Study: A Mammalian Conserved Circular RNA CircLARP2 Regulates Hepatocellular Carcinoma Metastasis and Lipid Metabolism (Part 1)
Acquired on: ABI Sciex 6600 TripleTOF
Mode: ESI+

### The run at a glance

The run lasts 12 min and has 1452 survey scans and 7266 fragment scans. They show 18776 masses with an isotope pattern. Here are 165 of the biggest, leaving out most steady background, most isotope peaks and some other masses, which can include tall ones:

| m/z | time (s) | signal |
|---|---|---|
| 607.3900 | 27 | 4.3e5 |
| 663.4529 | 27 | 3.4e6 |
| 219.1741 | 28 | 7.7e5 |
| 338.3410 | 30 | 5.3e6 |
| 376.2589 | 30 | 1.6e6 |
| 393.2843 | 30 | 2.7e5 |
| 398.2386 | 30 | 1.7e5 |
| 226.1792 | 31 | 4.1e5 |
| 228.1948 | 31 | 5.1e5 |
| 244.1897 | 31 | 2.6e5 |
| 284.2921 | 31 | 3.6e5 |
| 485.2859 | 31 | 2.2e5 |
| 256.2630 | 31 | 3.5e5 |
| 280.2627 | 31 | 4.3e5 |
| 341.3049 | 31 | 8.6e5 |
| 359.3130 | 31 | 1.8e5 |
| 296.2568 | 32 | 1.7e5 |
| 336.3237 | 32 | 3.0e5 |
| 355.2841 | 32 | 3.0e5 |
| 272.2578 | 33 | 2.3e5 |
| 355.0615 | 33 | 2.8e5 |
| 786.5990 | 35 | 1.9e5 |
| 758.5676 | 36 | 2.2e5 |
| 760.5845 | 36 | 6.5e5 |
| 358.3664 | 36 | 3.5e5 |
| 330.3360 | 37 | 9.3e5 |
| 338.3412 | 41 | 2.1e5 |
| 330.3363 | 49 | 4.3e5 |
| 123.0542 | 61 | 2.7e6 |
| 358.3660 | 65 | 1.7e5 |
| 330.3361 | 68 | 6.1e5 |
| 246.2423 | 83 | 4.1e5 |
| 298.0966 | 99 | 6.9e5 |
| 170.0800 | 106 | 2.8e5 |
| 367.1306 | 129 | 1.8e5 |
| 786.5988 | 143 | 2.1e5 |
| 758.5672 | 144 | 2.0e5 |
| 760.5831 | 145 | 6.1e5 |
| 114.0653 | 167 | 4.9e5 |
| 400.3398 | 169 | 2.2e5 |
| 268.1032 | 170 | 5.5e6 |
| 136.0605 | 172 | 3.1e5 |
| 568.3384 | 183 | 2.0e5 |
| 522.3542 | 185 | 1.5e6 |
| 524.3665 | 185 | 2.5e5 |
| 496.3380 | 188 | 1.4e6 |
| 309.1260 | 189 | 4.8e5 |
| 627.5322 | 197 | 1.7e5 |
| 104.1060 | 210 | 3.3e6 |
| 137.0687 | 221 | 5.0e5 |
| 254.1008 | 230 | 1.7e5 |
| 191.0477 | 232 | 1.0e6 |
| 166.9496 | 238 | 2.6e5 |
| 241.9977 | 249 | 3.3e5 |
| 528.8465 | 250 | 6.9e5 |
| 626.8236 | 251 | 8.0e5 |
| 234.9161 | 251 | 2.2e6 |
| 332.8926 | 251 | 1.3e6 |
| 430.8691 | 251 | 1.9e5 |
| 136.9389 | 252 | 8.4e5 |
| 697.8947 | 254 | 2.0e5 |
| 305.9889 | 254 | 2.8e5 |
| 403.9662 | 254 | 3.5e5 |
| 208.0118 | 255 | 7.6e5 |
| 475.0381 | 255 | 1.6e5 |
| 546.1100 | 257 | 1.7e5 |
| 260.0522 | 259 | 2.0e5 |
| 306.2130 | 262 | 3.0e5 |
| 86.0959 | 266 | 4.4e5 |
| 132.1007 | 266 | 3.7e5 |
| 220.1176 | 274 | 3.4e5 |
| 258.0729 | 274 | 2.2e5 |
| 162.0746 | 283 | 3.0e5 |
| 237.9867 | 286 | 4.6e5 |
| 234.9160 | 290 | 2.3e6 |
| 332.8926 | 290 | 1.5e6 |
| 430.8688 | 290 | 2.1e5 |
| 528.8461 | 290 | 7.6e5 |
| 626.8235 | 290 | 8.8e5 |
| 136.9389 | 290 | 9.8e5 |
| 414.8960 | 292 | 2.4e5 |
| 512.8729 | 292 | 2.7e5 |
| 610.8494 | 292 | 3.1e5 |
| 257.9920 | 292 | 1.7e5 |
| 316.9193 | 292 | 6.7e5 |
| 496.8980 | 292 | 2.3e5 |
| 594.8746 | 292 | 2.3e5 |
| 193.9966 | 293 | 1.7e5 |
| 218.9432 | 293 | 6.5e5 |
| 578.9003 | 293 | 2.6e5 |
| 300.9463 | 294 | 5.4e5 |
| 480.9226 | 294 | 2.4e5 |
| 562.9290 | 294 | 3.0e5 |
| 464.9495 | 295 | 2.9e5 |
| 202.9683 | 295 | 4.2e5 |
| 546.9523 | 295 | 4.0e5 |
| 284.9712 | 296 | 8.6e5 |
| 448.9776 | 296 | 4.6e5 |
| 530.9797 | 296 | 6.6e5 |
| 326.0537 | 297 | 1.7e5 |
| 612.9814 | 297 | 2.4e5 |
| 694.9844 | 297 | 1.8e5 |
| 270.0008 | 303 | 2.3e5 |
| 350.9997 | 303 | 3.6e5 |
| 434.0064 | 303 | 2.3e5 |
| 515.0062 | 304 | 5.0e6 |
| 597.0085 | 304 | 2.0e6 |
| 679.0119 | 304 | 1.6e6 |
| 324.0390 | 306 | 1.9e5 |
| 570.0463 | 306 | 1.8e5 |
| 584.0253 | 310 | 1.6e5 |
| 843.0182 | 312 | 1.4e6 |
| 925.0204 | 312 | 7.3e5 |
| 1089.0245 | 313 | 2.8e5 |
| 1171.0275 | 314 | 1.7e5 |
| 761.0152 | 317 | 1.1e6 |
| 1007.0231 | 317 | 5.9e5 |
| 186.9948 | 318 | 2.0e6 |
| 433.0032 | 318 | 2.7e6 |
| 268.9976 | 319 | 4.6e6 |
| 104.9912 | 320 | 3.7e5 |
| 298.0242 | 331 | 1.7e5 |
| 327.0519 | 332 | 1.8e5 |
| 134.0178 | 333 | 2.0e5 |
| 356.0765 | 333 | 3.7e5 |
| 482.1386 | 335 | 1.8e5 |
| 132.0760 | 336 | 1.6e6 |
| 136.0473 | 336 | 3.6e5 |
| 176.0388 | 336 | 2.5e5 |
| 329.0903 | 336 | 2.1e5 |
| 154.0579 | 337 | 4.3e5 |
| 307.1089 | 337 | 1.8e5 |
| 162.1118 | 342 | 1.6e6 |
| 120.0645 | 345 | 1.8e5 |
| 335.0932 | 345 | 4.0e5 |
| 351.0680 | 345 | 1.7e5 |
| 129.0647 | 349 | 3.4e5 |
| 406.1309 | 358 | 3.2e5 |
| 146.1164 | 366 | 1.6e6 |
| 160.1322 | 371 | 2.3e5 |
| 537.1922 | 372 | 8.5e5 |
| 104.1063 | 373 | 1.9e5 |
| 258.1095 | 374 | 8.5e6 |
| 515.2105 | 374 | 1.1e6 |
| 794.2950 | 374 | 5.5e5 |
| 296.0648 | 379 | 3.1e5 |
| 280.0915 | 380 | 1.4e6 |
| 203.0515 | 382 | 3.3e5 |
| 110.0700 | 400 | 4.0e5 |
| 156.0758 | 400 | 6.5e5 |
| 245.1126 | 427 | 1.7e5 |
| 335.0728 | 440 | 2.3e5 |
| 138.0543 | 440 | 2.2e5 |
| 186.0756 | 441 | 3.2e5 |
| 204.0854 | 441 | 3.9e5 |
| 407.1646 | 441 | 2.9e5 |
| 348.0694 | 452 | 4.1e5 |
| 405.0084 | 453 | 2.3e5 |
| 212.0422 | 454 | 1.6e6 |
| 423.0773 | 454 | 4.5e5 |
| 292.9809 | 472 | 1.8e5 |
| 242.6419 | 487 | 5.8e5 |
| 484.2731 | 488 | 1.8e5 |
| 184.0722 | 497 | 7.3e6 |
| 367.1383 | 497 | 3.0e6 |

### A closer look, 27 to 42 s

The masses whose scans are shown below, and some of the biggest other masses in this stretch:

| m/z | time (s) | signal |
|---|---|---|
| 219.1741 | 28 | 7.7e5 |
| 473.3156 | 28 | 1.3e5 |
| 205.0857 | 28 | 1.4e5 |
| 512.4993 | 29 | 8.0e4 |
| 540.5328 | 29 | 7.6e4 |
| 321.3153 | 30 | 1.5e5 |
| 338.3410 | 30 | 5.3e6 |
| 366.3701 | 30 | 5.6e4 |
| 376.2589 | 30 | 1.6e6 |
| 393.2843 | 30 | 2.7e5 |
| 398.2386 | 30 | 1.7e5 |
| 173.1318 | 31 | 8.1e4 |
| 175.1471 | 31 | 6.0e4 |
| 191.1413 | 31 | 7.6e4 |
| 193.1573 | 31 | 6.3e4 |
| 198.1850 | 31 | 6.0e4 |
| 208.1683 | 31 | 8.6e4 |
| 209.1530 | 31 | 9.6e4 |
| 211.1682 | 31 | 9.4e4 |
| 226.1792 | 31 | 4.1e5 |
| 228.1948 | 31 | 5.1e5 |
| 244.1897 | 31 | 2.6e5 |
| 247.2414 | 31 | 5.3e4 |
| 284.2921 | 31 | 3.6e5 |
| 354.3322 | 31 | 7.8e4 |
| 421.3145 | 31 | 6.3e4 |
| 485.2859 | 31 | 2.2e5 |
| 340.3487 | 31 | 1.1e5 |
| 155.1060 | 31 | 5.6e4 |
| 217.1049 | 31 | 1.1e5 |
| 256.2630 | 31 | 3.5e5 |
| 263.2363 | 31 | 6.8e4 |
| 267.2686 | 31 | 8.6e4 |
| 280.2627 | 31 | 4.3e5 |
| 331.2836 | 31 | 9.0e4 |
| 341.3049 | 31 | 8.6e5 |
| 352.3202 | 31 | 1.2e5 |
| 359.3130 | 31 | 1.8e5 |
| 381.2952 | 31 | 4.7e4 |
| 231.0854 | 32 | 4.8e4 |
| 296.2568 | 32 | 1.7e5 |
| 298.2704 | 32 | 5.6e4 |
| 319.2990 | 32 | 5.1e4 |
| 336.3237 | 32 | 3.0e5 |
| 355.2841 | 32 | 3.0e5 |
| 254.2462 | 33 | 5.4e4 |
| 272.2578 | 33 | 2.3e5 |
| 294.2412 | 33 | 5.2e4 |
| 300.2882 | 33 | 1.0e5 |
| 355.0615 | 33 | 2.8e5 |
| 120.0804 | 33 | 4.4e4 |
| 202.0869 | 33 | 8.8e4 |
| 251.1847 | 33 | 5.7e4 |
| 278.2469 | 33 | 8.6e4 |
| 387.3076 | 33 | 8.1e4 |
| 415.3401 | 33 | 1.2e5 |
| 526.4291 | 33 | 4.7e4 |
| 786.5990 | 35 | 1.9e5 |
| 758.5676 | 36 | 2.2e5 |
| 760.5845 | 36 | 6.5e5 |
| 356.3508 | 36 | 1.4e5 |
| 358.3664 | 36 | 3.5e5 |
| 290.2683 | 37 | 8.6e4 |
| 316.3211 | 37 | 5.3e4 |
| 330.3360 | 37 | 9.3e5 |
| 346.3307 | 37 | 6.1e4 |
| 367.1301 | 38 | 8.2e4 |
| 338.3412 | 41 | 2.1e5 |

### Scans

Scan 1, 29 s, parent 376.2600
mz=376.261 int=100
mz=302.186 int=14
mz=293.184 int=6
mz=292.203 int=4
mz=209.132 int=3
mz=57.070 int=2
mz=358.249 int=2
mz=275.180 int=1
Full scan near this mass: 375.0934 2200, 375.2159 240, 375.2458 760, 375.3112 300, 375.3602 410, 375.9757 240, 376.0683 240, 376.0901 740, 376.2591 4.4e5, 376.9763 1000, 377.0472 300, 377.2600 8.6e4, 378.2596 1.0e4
Likely CC(C)(C)C(=O)Nc1cc(NC(=O)C(C)(C)C)cc(NC(=O)C(C)(C)C)c1 (C21H33N3O3, [M+H]+).
Candidates for C21H33N3O3 [M+H]+, with the chance of each: CC(C)(C)C(=O)Nc1cc(NC(=O)C(C)(C)C)cc(NC(=O)C(C)(C)C)c1 (76%); none of these (24%)
Peaks: m/z 57.070 C4H9+ from *C(C)(C)C; m/z 293.184 C16H25N2O3+; m/z 302.186 C17H24N3O2+; m/z 358.249 C21H32N3O2+; m/z 376.261 precursor

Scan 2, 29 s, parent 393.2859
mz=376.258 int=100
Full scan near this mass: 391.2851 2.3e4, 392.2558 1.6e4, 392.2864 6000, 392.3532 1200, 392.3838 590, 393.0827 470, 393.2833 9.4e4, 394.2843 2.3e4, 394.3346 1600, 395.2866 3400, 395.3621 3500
Appears at about the same time as scan 1, and the two masses fit one molecule, C21H33N3O3, as [M+H]+ there and [M+NH4]+ here. [M+NH4]+ of C21H33N3O3; best candidate, uncertain: CC(C)(C)C(=O)Nc1cc(NC(=O)C(C)(C)C)cc(NC(=O)C(C)(C)C)c1. Class: Benzene and substituted derivatives.
Candidates for C21H33N3O3 [M+NH4]+, with the chance of each: CC(C)(C)C(=O)Nc1cc(NC(=O)C(C)(C)C)cc(NC(=O)C(C)(C)C)c1 (60%); none of these (40%)
Peaks: m/z 376.258 C21H34N3O3+

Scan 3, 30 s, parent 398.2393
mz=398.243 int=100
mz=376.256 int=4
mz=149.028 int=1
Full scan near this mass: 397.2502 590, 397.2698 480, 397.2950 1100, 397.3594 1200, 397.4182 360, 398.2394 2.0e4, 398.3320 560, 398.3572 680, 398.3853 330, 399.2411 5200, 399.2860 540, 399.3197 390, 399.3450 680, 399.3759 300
Comes out with scan 1, and the two masses fit one molecule, C21H33N3O3, as [M+H]+ there and [M+Na]+ here. The ion is then C21H33N3NaO3+.

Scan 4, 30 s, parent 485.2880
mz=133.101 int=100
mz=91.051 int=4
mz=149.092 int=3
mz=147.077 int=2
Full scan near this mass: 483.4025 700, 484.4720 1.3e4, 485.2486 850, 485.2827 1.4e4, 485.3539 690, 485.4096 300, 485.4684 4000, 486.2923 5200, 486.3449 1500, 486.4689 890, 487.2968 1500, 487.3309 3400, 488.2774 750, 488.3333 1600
Likely CCCc1ccc(C2OC(C(O)CO)C3OC(c4ccc(CCC)cc4)OC(CCC)C3O2)cc1 (C29H40O6, [M+H]+). Class: Benzene and substituted derivatives.
Candidates for C29H40O6 [M+H]+, with the chance of each: CCCc1ccc(C2OC(C(O)CO)C3OC(c4ccc(CCC)cc4)OC(CCC)C3O2)cc1 (86%); none of these (14%)
Peaks: m/z 133.101 C10H13+

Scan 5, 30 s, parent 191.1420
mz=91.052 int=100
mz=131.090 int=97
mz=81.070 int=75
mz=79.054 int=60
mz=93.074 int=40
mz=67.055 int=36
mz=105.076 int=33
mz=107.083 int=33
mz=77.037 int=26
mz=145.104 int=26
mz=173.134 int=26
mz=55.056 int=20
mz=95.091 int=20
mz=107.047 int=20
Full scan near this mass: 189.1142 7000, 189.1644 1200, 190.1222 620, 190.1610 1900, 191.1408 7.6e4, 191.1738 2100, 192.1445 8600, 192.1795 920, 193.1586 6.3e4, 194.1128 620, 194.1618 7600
The ion is C13H19O+. This ion alone may not settle the call. Some main peaks are unassigned, so the spectrum may be mixed.

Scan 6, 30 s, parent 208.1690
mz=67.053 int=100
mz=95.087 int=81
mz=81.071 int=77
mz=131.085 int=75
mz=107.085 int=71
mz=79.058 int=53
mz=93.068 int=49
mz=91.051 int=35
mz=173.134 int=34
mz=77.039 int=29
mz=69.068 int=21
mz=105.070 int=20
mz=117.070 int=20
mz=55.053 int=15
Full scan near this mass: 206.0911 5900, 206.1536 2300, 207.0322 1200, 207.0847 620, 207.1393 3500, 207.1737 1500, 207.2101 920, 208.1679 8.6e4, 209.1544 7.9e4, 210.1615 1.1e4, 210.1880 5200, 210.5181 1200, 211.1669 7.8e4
Elutes with scan 5, and the two masses fit one molecule, C13H18O, as [M+H]+ there and [M+NH4]+ here. That would make the ion C13H22NO+.
Peaks: m/z 55.053 C4H7+; m/z 69.068 C5H9+; m/z 77.039 C6H5+; m/z 81.071 C6H9+; m/z 95.087 C7H11+; m/z 105.070 C8H9+; m/z 107.085 C8H11+; m/z 131.085 C10H11+

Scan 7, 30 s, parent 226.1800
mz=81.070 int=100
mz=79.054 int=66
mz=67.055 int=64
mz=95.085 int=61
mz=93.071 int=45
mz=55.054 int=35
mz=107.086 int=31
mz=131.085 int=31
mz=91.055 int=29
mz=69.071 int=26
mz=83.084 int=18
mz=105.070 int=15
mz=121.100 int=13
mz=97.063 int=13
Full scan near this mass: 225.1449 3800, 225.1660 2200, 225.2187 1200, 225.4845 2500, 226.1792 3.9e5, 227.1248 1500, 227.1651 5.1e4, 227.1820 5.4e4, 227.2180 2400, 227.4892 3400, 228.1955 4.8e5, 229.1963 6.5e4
The ion is C13H24NO2+.
Peaks: m/z 55.054 C4H7+; m/z 67.055 C5H7+; m/z 69.071 C5H9+; m/z 79.054 C6H7+; m/z 81.070 C6H9+; m/z 91.055 C7H7+; m/z 93.071 C7H9+; m/z 95.085 C7H11+; m/z 97.063 C6H9O+; m/z 105.070 C8H9+; m/z 107.086 C8H11+; m/z 121.100 C9H13+; m/z 131.085 C10H11+

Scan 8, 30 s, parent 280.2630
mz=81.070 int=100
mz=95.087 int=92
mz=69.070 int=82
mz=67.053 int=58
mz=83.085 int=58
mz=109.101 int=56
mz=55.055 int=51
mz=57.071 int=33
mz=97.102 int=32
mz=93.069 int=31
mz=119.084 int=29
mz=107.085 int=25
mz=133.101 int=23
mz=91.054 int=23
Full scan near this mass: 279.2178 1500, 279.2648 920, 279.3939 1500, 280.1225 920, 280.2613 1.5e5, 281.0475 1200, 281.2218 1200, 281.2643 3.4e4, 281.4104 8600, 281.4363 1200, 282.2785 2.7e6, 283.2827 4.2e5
The ion is C18H34NO+. Class: Fatty Acyls.
Peaks: m/z 55.055 C4H7+; m/z 57.071 C4H9+; m/z 69.070 C5H9+; m/z 81.070 C6H9+; m/z 83.085 C6H11+; m/z 91.054 C7H7+; m/z 93.069 C7H9+; m/z 95.087 C7H11+; m/z 97.102 C7H13+; m/z 107.085 C8H11+; m/z 109.101 C8H13+; m/z 119.084 C9H11+; m/z 133.101 C10H13+

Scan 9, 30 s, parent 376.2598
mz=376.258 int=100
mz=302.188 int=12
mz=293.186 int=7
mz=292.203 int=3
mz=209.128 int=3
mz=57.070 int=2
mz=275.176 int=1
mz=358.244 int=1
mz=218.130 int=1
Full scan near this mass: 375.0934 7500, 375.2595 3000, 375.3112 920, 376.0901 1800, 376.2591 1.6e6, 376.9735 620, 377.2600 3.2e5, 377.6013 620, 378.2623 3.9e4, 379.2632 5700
Likely CC(C)(C)C(=O)Nc1cc(NC(=O)C(C)(C)C)cc(NC(=O)C(C)(C)C)c1 (C21H33N3O3, [M+H]+). Class: Benzene and substituted derivatives.
Candidates for C21H33N3O3 [M+H]+, with the chance of each: CC(C)(C)C(=O)Nc1cc(NC(=O)C(C)(C)C)cc(NC(=O)C(C)(C)C)c1 (76%); none of these (24%)
Peaks: m/z 57.070 C4H9+ from *C(C)(C)C; m/z 209.128 C11H17N2O2+; m/z 218.130 C12H16N3O+; m/z 275.176 C16H23N2O2+ from *c1cc(NC(=O)C(C)(C)C)cc(NC(=O)C(C)(C)C)c1; m/z 293.186 C16H25N2O3+; m/z 302.188 C17H24N3O2+; m/z 376.258 precursor

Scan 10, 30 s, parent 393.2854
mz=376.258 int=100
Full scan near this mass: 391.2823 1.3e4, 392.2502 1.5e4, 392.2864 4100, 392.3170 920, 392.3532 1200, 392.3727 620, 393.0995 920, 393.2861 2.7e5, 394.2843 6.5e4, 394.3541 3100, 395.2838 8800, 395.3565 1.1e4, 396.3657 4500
Elutes with scan 1, and together they fit one molecule, C21H33N3O3, as [M+H]+ there and [M+NH4]+ here. [M+NH4]+ of C21H33N3O3; best candidate, uncertain: CC(C)(C)C(=O)Nc1cc(NC(=O)C(C)(C)C)cc(NC(=O)C(C)(C)C)c1. Class: Benzene and substituted derivatives. This scan alone may not settle the call.
Candidates for C21H33N3O3 [M+NH4]+, with the chance of each: CC(C)(C)C(=O)Nc1cc(NC(=O)C(C)(C)C)cc(NC(=O)C(C)(C)C)c1 (55%); none of these (45%)
Peaks: m/z 376.258 C21H34N3O3+

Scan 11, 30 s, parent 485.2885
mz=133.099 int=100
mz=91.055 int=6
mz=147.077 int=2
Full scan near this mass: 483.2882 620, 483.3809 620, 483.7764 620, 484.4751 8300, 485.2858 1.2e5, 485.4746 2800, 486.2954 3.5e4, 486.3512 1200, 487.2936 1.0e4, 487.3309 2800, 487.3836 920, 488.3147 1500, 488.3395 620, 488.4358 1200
The ion is C29H41O6+. This ion alone may not settle the call. Some main peaks are unassigned, so the spectrum may be mixed.

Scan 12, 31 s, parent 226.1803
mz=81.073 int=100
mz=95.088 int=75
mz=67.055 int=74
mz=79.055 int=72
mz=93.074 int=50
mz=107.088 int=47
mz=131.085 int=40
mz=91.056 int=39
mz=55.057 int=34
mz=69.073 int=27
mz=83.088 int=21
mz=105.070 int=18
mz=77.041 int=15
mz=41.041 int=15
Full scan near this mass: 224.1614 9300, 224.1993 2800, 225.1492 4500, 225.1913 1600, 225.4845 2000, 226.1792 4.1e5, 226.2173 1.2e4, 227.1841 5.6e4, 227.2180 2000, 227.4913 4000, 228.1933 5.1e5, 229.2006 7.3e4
The ion is C13H24NO2+. This ion alone may not settle the call. Some main peaks are unassigned, so the spectrum may be mixed.

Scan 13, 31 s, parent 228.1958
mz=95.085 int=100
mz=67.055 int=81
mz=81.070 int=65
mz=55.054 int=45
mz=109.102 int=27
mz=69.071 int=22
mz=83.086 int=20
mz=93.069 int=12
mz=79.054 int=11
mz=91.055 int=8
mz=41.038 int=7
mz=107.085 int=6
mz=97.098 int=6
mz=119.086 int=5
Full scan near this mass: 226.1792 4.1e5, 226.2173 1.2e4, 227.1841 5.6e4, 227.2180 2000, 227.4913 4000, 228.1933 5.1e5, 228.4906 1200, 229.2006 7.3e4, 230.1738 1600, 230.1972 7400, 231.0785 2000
The ion is C13H26NO2+.
Peaks: m/z 41.038 C3H5+; m/z 55.054 C4H7+; m/z 67.055 C5H7+; m/z 69.071 C5H9+; m/z 79.054 C6H7+; m/z 81.070 C6H9+; m/z 83.086 C6H11+; m/z 91.055 C7H7+; m/z 93.069 C7H9+; m/z 95.085 C7H11+; m/z 107.085 C8H11+; m/z 109.102 C8H13+; m/z 119.086 C9H11+

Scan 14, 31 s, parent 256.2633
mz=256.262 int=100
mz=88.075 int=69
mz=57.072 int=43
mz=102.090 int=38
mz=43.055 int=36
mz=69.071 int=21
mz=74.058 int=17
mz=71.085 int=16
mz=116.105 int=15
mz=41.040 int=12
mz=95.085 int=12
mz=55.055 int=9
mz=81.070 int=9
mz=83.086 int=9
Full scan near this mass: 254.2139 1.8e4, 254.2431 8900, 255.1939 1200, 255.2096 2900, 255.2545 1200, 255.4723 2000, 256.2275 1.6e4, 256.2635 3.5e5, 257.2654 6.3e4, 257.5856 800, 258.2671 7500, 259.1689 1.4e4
[M+H]+ of C16H33NO; probably Palmitamide, CCCCCCCCCCCCCCCC(N)=O or a near isomer.
Peaks: m/z 41.040 C3H5+; m/z 43.055 C3H7+; m/z 55.055 C4H7+; m/z 69.071 C5H9+; m/z 71.085 C5H11+; m/z 81.070 C6H9+; m/z 83.086 C6H11+; m/z 88.075 C4H10NO+; m/z 95.085 C7H11+; m/z 102.090 C5H12NO+; m/z 116.105 C6H14NO+; m/z 256.262 precursor

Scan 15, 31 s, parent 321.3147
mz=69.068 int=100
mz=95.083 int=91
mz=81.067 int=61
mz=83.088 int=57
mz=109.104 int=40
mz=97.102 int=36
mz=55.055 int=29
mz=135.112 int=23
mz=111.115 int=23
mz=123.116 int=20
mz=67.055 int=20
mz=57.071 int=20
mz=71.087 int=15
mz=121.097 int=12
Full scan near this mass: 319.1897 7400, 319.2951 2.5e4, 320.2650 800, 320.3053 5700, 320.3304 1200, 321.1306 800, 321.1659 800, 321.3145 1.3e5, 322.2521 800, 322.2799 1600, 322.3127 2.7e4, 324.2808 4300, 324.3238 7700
The ion is C22H41O+. This ion alone may not settle the call. Some main peaks are unassigned, so the spectrum may be mixed.

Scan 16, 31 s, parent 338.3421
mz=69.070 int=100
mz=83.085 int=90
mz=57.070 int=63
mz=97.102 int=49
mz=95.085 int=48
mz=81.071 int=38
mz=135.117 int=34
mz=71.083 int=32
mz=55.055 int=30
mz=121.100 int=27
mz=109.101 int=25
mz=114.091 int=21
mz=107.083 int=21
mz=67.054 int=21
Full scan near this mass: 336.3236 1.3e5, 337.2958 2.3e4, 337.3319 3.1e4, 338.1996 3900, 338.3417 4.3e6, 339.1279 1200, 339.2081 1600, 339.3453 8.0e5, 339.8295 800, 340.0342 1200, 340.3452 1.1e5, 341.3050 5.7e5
Likely formula C22H43NO ([M+H]+, ion C22H44NO+).
Peaks: m/z 55.055 C4H7+; m/z 57.070 C4H9+; m/z 67.054 C5H7+; m/z 69.070 C5H9+; m/z 81.071 C6H9+; m/z 83.085 C6H11+; m/z 95.085 C7H11+; m/z 97.102 C7H13+; m/z 109.101 C8H13+; m/z 114.091 C6H12NO+; m/z 121.100 C9H13+; m/z 135.117 C10H15+

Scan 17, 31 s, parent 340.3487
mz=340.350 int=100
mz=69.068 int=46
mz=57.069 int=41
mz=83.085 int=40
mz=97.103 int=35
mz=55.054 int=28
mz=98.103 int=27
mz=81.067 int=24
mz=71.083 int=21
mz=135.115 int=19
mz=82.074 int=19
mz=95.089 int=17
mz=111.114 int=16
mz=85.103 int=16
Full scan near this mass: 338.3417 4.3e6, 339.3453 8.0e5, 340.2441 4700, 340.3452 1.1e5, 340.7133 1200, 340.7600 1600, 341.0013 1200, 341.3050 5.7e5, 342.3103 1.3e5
Ion formula probably C22H44NO+. The selected precursor is its M+2 isotope peak.

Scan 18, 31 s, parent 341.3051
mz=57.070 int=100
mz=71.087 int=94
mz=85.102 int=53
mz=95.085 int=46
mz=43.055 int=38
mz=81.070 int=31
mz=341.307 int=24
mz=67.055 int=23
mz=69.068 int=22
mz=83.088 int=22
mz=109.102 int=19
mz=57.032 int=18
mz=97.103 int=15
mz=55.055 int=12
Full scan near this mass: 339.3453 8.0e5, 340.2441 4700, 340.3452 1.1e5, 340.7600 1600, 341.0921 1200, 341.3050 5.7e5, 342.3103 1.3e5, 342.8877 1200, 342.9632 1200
A weak lead: MG 18:0, C21H42O4, [M+H-H2O]+.
Peaks: m/z 43.055 C3H7+; m/z 55.055 C4H7+; m/z 57.070 C4H9+; m/z 67.055 C5H7+; m/z 69.068 C5H9+; m/z 81.070 C6H9+; m/z 85.102 C6H13+; m/z 95.085 C7H11+; m/z 109.102 C8H13+; m/z 341.307 precursor

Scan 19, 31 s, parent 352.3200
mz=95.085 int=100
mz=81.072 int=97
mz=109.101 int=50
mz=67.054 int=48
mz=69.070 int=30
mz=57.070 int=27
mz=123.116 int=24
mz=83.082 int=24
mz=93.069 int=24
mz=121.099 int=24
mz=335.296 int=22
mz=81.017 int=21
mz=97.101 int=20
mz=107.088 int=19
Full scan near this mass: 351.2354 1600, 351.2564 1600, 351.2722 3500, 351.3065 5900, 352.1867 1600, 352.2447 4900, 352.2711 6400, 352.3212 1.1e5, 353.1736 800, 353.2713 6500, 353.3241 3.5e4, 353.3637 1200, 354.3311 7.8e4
Likely formula C22H38O2 ([M+NH4]+, ion C22H42NO2+).
Peaks: m/z 57.070 C4H9+; m/z 67.054 C5H7+; m/z 69.070 C5H9+; m/z 93.069 C7H9+; m/z 95.085 C7H11+; m/z 97.101 C7H13+; m/z 109.101 C8H13+; m/z 123.116 C9H15+; m/z 335.296 C22H39O2+

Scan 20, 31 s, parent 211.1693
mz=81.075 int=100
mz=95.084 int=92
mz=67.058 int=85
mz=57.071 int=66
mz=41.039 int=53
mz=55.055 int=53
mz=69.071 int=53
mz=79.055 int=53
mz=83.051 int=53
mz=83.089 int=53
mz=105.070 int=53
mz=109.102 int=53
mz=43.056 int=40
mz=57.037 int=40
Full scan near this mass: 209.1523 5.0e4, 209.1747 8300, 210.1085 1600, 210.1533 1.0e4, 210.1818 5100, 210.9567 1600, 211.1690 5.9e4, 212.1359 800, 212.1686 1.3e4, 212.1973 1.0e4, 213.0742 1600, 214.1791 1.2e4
Ion formula probably C13H23O2+. Some main peaks are unassigned, so the spectrum may be mixed.

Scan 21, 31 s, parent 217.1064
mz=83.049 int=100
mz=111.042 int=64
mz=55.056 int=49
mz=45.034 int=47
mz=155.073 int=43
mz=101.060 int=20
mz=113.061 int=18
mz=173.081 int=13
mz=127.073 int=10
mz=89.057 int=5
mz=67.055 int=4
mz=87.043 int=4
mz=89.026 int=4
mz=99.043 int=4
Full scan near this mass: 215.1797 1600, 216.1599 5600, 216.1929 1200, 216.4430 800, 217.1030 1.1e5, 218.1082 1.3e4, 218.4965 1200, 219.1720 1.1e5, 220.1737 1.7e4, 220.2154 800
[M+H]+ of C10H16O5; probably Lactone G (AA-DEG), O=C1CCCCC(=O)OCCOCCO1 or a near isomer.
Candidates, with the chance of each: Lactone G (AA-DEG), O=C1CCCCC(=O)OCCOCCO1 as [M+H]+ (32%); bis(2-hydroxyethyl) hexanedioate, O=C(CCCCC(=O)OCCO)OCCO as [M+H-H2O]+ (4%); none of these (64%)
Peaks: m/z 45.034 C2H5O+; m/z 67.055 C5H7+; m/z 83.049 C5H7O+; m/z 87.043 C4H7O2+; m/z 99.043 C5H7O2+; m/z 101.060 C5H9O2+; m/z 113.061 C6H9O2+; m/z 173.081 C8H13O4+

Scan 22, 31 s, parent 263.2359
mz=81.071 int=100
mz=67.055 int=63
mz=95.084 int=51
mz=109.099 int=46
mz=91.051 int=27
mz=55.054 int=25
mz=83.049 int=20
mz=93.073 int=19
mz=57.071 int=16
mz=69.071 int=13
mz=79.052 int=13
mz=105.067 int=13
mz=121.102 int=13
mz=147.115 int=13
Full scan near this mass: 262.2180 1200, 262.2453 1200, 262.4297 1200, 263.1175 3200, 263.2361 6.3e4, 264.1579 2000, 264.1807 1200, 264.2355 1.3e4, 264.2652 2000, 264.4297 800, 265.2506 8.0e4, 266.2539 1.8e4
The ion is C18H31O+. This ion alone may not settle the call.
Peaks: m/z 55.054 C4H7+; m/z 57.071 C4H9+; m/z 67.055 C5H7+; m/z 69.071 C5H9+; m/z 81.071 C6H9+; m/z 83.049 C5H7O+; m/z 121.102 C9H13+

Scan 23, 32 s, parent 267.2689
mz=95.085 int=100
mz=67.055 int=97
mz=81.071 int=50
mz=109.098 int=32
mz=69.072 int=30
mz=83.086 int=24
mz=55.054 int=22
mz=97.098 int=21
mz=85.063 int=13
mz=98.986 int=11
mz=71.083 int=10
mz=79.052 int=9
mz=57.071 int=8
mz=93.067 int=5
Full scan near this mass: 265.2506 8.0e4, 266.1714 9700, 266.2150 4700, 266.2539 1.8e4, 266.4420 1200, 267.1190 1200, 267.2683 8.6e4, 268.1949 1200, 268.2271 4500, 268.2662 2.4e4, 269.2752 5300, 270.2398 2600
Ion formula probably C18H35O+.
Peaks: m/z 55.054 C4H7+; m/z 57.071 C4H9+; m/z 67.055 C5H7+; m/z 81.071 C6H9+; m/z 83.086 C6H11+; m/z 95.085 C7H11+

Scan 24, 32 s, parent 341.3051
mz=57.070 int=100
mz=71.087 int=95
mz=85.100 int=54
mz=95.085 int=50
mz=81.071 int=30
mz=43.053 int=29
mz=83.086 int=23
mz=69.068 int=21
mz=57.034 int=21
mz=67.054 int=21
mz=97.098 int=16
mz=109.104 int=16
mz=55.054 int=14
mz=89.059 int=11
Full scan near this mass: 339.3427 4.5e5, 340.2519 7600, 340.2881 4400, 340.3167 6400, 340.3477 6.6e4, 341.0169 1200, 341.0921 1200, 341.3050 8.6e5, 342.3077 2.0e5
A weak lead: MG 18:0, C21H42O4, [M+H-H2O]+.
Peaks: m/z 43.053 C3H7+; m/z 55.054 C4H7+; m/z 57.034 C3H5O+; m/z 57.070 C4H9+; m/z 67.054 C5H7+; m/z 69.068 C5H9+; m/z 71.087 C5H11+; m/z 81.071 C6H9+; m/z 83.086 C6H11+; m/z 85.100 C6H13+; m/z 95.085 C7H11+

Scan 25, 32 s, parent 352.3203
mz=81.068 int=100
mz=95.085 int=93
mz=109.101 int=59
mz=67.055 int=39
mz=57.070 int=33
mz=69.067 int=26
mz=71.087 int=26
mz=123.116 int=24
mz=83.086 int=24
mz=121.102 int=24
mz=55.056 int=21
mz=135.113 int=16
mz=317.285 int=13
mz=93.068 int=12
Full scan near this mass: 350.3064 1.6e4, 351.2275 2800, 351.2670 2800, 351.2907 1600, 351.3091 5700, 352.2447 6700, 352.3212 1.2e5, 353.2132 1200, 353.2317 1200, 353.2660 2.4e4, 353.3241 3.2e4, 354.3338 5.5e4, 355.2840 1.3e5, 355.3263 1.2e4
Likely formula C22H38O2 ([M+NH4]+, ion C22H42NO2+). Class: Fatty Acyls.
Peaks: m/z 57.070 C4H9+; m/z 67.055 C5H7+; m/z 71.087 C5H11+; m/z 81.068 C6H9+; m/z 83.086 C6H11+; m/z 95.085 C7H11+; m/z 109.101 C8H13+; m/z 121.102 C9H13+; m/z 123.116 C9H15+; m/z 317.285 C22H37O+

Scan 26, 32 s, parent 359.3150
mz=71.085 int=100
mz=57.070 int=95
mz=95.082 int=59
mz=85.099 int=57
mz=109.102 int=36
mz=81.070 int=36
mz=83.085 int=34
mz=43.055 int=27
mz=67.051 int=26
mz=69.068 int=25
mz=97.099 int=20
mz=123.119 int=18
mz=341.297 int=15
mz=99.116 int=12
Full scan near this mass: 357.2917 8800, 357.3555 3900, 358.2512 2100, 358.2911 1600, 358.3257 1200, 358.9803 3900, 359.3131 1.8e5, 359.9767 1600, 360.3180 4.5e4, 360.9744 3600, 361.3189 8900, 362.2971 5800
Appears at about the same time as scan 18, and together they fit one molecule, C21H42O4, as [M+H-H2O]+ there and [M+H]+ here. MG 18:0, C21H42O4, [M+H]+ (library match).
Peaks: m/z 57.070 C4H9+; m/z 69.068 C5H9+; m/z 71.085 C5H11+; m/z 81.070 C6H9+; m/z 83.085 C6H11+; m/z 99.116 C7H15+; m/z 109.102 C8H13+

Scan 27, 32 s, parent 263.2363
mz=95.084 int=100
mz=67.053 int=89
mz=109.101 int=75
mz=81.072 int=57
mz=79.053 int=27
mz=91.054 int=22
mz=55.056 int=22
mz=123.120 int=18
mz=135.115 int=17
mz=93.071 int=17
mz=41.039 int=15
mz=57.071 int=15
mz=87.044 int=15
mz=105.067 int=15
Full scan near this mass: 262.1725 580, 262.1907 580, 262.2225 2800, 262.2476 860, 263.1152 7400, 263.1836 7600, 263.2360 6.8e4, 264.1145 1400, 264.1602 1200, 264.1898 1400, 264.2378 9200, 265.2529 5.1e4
The ion is C18H31O+. This ion alone may not settle the call. Some main peaks are unassigned, so the spectrum may be mixed.

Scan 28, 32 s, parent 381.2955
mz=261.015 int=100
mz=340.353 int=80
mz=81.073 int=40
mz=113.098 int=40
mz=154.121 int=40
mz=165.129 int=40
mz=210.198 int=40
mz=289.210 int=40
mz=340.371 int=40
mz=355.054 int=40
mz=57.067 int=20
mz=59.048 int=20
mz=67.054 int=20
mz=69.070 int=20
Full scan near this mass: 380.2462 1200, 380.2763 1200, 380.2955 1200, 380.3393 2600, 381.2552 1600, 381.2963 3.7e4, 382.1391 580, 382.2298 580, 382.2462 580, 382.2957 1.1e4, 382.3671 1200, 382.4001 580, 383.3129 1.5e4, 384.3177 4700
Appears at about the same time as scan 26, and together they fit one molecule, C21H42O4, as [M+H]+ there and [M+Na]+ here. So this ion is probably C21H42NaO4+.

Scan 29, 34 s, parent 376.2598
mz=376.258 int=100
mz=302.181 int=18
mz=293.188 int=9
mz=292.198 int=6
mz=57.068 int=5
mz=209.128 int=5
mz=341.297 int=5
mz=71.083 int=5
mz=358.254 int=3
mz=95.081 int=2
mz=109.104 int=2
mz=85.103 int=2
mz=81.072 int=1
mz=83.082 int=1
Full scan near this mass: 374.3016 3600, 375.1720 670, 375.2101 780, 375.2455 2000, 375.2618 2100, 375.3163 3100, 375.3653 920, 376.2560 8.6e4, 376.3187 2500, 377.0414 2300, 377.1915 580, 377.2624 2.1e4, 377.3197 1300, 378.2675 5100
Ion formula probably C21H34N3O3+.

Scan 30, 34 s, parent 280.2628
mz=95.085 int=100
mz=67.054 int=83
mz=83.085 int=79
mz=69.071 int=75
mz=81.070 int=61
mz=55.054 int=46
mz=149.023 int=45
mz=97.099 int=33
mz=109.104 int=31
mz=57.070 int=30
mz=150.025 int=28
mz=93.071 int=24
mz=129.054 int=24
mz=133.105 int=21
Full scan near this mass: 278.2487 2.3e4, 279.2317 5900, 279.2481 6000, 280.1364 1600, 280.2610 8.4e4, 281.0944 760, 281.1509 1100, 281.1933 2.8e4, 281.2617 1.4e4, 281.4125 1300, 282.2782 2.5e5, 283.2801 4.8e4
The ion is C18H34NO+. Class: Fatty Acyls.
Peaks: m/z 55.054 C4H7+; m/z 57.070 C4H9+; m/z 67.054 C5H7+; m/z 69.071 C5H9+; m/z 81.070 C6H9+; m/z 83.085 C6H11+; m/z 93.071 C7H9+; m/z 95.085 C7H11+

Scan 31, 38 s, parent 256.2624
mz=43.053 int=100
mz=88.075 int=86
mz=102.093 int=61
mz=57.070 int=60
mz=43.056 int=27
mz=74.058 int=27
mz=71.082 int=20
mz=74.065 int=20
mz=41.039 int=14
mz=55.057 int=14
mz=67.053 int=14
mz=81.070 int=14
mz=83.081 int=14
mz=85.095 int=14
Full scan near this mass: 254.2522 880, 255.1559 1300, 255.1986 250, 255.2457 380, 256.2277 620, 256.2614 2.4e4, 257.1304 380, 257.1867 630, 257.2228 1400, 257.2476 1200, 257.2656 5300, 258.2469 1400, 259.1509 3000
Candidate ion formulas, none certain: C16H34NO+, score 0.67. If right, neutral C16H33NO, [M+H]+. Assuming C16H34NO+: assigned ions: 102.093 C5H12NO+, 88.075 C4H10NO+, 81.070 C6H9+, 57.070 C4H9+, 43.053 C3H7+, 41.039 C3H5+.

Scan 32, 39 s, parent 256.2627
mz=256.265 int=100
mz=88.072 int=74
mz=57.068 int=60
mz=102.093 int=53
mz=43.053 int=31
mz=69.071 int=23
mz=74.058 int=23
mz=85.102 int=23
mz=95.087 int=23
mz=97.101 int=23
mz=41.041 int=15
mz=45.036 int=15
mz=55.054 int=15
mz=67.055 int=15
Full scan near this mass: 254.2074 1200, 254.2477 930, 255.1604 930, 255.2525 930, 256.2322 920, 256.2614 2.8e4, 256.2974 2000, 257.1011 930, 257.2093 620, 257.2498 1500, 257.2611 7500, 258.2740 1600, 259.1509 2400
The ion is C16H34NO+.

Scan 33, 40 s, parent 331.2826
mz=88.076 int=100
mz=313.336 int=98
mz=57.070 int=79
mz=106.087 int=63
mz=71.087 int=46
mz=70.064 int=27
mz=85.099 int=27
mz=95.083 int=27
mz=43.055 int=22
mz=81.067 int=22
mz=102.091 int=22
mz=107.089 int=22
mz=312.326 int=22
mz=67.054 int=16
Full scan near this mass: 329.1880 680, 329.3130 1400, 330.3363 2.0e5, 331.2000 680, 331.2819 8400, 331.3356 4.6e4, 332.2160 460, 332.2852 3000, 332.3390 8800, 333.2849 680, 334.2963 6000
Low-mass fragments fit 106.087 C4H12NO2+, 88.076 C4H10NO+, 70.064 C4H8N+, 57.070 C4H9+, 43.055 C3H7+. Often a marker: 70.064 (proline immonium); isomers are possible. The spectrum may be mixed.

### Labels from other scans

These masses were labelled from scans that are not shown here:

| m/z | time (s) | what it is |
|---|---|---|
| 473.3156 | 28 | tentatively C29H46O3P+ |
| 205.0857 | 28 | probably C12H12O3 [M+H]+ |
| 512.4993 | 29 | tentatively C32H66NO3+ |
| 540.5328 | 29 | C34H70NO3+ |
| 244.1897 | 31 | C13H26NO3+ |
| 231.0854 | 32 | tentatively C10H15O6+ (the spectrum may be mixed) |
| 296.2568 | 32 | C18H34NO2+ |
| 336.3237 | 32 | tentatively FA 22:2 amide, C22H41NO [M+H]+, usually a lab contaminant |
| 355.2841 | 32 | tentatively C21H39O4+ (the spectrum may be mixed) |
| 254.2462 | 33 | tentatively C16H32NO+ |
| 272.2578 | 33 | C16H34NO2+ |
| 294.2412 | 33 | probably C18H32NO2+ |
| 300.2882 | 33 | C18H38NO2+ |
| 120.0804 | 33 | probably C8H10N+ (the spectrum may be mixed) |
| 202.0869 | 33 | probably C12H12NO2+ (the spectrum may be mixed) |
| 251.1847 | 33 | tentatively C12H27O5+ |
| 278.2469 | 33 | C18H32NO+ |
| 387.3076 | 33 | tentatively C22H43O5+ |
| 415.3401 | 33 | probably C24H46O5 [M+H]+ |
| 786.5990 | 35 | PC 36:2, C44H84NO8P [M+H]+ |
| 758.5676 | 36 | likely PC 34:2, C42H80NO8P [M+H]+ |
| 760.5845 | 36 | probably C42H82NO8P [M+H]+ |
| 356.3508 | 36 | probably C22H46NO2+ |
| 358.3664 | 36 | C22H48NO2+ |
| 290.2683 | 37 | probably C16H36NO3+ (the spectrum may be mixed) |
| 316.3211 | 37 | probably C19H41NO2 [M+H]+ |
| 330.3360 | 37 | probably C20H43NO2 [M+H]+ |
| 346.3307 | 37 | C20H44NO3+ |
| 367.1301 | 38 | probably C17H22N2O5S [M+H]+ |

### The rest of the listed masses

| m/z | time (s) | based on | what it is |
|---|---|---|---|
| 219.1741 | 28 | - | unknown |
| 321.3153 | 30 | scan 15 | probably C22H41O+ (the spectrum may be mixed) |
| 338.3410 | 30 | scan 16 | probably C22H43NO [M+H]+ |
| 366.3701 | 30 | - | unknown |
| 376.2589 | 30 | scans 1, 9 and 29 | likely CC(C)(C)C(=O)Nc1cc(NC(=O)C(C)(C)C)cc(NC(=O)C(C)(C)C)c1, C21H33N3O3 [M+H]+, usually a lab contaminant |
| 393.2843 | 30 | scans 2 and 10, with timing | probably [M+NH4]+ of the molecule that gives 376.2589 (C21H33N3O3), usually a lab contaminant |
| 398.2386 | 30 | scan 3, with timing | probably [M+Na]+ of the molecule that gives 376.2589 (C21H33N3O3), usually a lab contaminant |
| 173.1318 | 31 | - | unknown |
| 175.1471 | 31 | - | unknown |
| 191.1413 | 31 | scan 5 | probably C13H19O+ (the spectrum may be mixed) |
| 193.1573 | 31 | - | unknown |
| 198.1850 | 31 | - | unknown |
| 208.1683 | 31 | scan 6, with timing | probably [M+H-2H2O]+ of the molecule that gives 244.1897 (C13H25NO3) |
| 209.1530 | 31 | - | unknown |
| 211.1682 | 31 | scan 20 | tentatively C13H23O2+ (the spectrum may be mixed) |
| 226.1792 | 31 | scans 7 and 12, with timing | probably [M+H-H2O]+ of the molecule that gives 244.1897 (C13H25NO3) |
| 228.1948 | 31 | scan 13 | C13H26NO2+ |
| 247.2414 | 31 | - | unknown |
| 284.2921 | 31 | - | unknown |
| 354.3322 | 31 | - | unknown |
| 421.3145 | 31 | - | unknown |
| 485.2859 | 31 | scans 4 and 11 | likely CCCc1ccc(C2OC(C(O)CO)C3OC(c4ccc(CCC)cc4)OC(CCC)C3O2)cc1, C29H40O6 [M+H]+ |
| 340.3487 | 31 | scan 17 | perhaps an isotope peak of C22H44NO+ |
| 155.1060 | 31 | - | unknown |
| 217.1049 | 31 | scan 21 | likely Lactone G (AA-DEG) or an isomer, C10H16O5 [M+H]+, usually a lab contaminant |
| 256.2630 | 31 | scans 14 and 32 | likely Palmitamide or an isomer, C16H33NO [M+H]+, usually a lab contaminant |
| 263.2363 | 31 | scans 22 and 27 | probably C18H31O+ |
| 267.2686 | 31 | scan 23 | tentatively C18H35O+ |
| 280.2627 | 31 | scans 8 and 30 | C18H34NO+ |
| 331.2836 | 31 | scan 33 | unknown |
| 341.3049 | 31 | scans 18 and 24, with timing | probably [M+H-H2O]+ of the molecule that gives 359.3130 (putatively MG 18:0) |
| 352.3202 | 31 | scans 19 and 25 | probably C22H38O2 [M+NH4]+ |
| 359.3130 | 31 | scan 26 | putatively MG 18:0, C21H42O4 [M+H]+ |
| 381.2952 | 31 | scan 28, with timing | probably [M+Na]+ of the molecule that gives 359.3130 (putatively MG 18:0) |
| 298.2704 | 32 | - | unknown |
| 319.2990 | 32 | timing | probably [M+H-NH3]+ of the molecule that gives 336.3237 (tentatively FA 22:2 amide), usually a lab contaminant |
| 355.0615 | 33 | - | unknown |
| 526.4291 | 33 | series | probably a PEG-type polymer or detergent, in a series 44.026 Da apart in neutral mass |
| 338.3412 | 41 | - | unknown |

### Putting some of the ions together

- At 30 s, 3 masses probably come from one molecule, likely CC(C)(C)C(=O)Nc1cc(NC(=O)C(C)(C)C)cc(NC(=O)C(C)(C)C)c1 (C21H33N3O3), usually a lab contaminant: 376.2589 [M+H]+, 398.2386 [M+Na]+ and 393.2843 [M+NH4]+.
- At 31 s, 3 masses probably come from one molecule, C13H25NO3: 244.1897 [M+H]+, 226.1792 [M+H-H2O]+ and 208.1683 [M+H-2H2O]+.
- At 31 s, 3 masses probably come from one molecule, putatively MG 18:0 (C21H42O4): 359.3130 [M+H]+, 381.2952 [M+Na]+ and 341.3049 [M+H-H2O]+.
- At 32 s, 2 masses probably come from one molecule, tentatively FA 22:2 amide (C22H41NO), usually a lab contaminant: 336.3237 [M+H]+ and 319.2990 [M+H-NH3]+.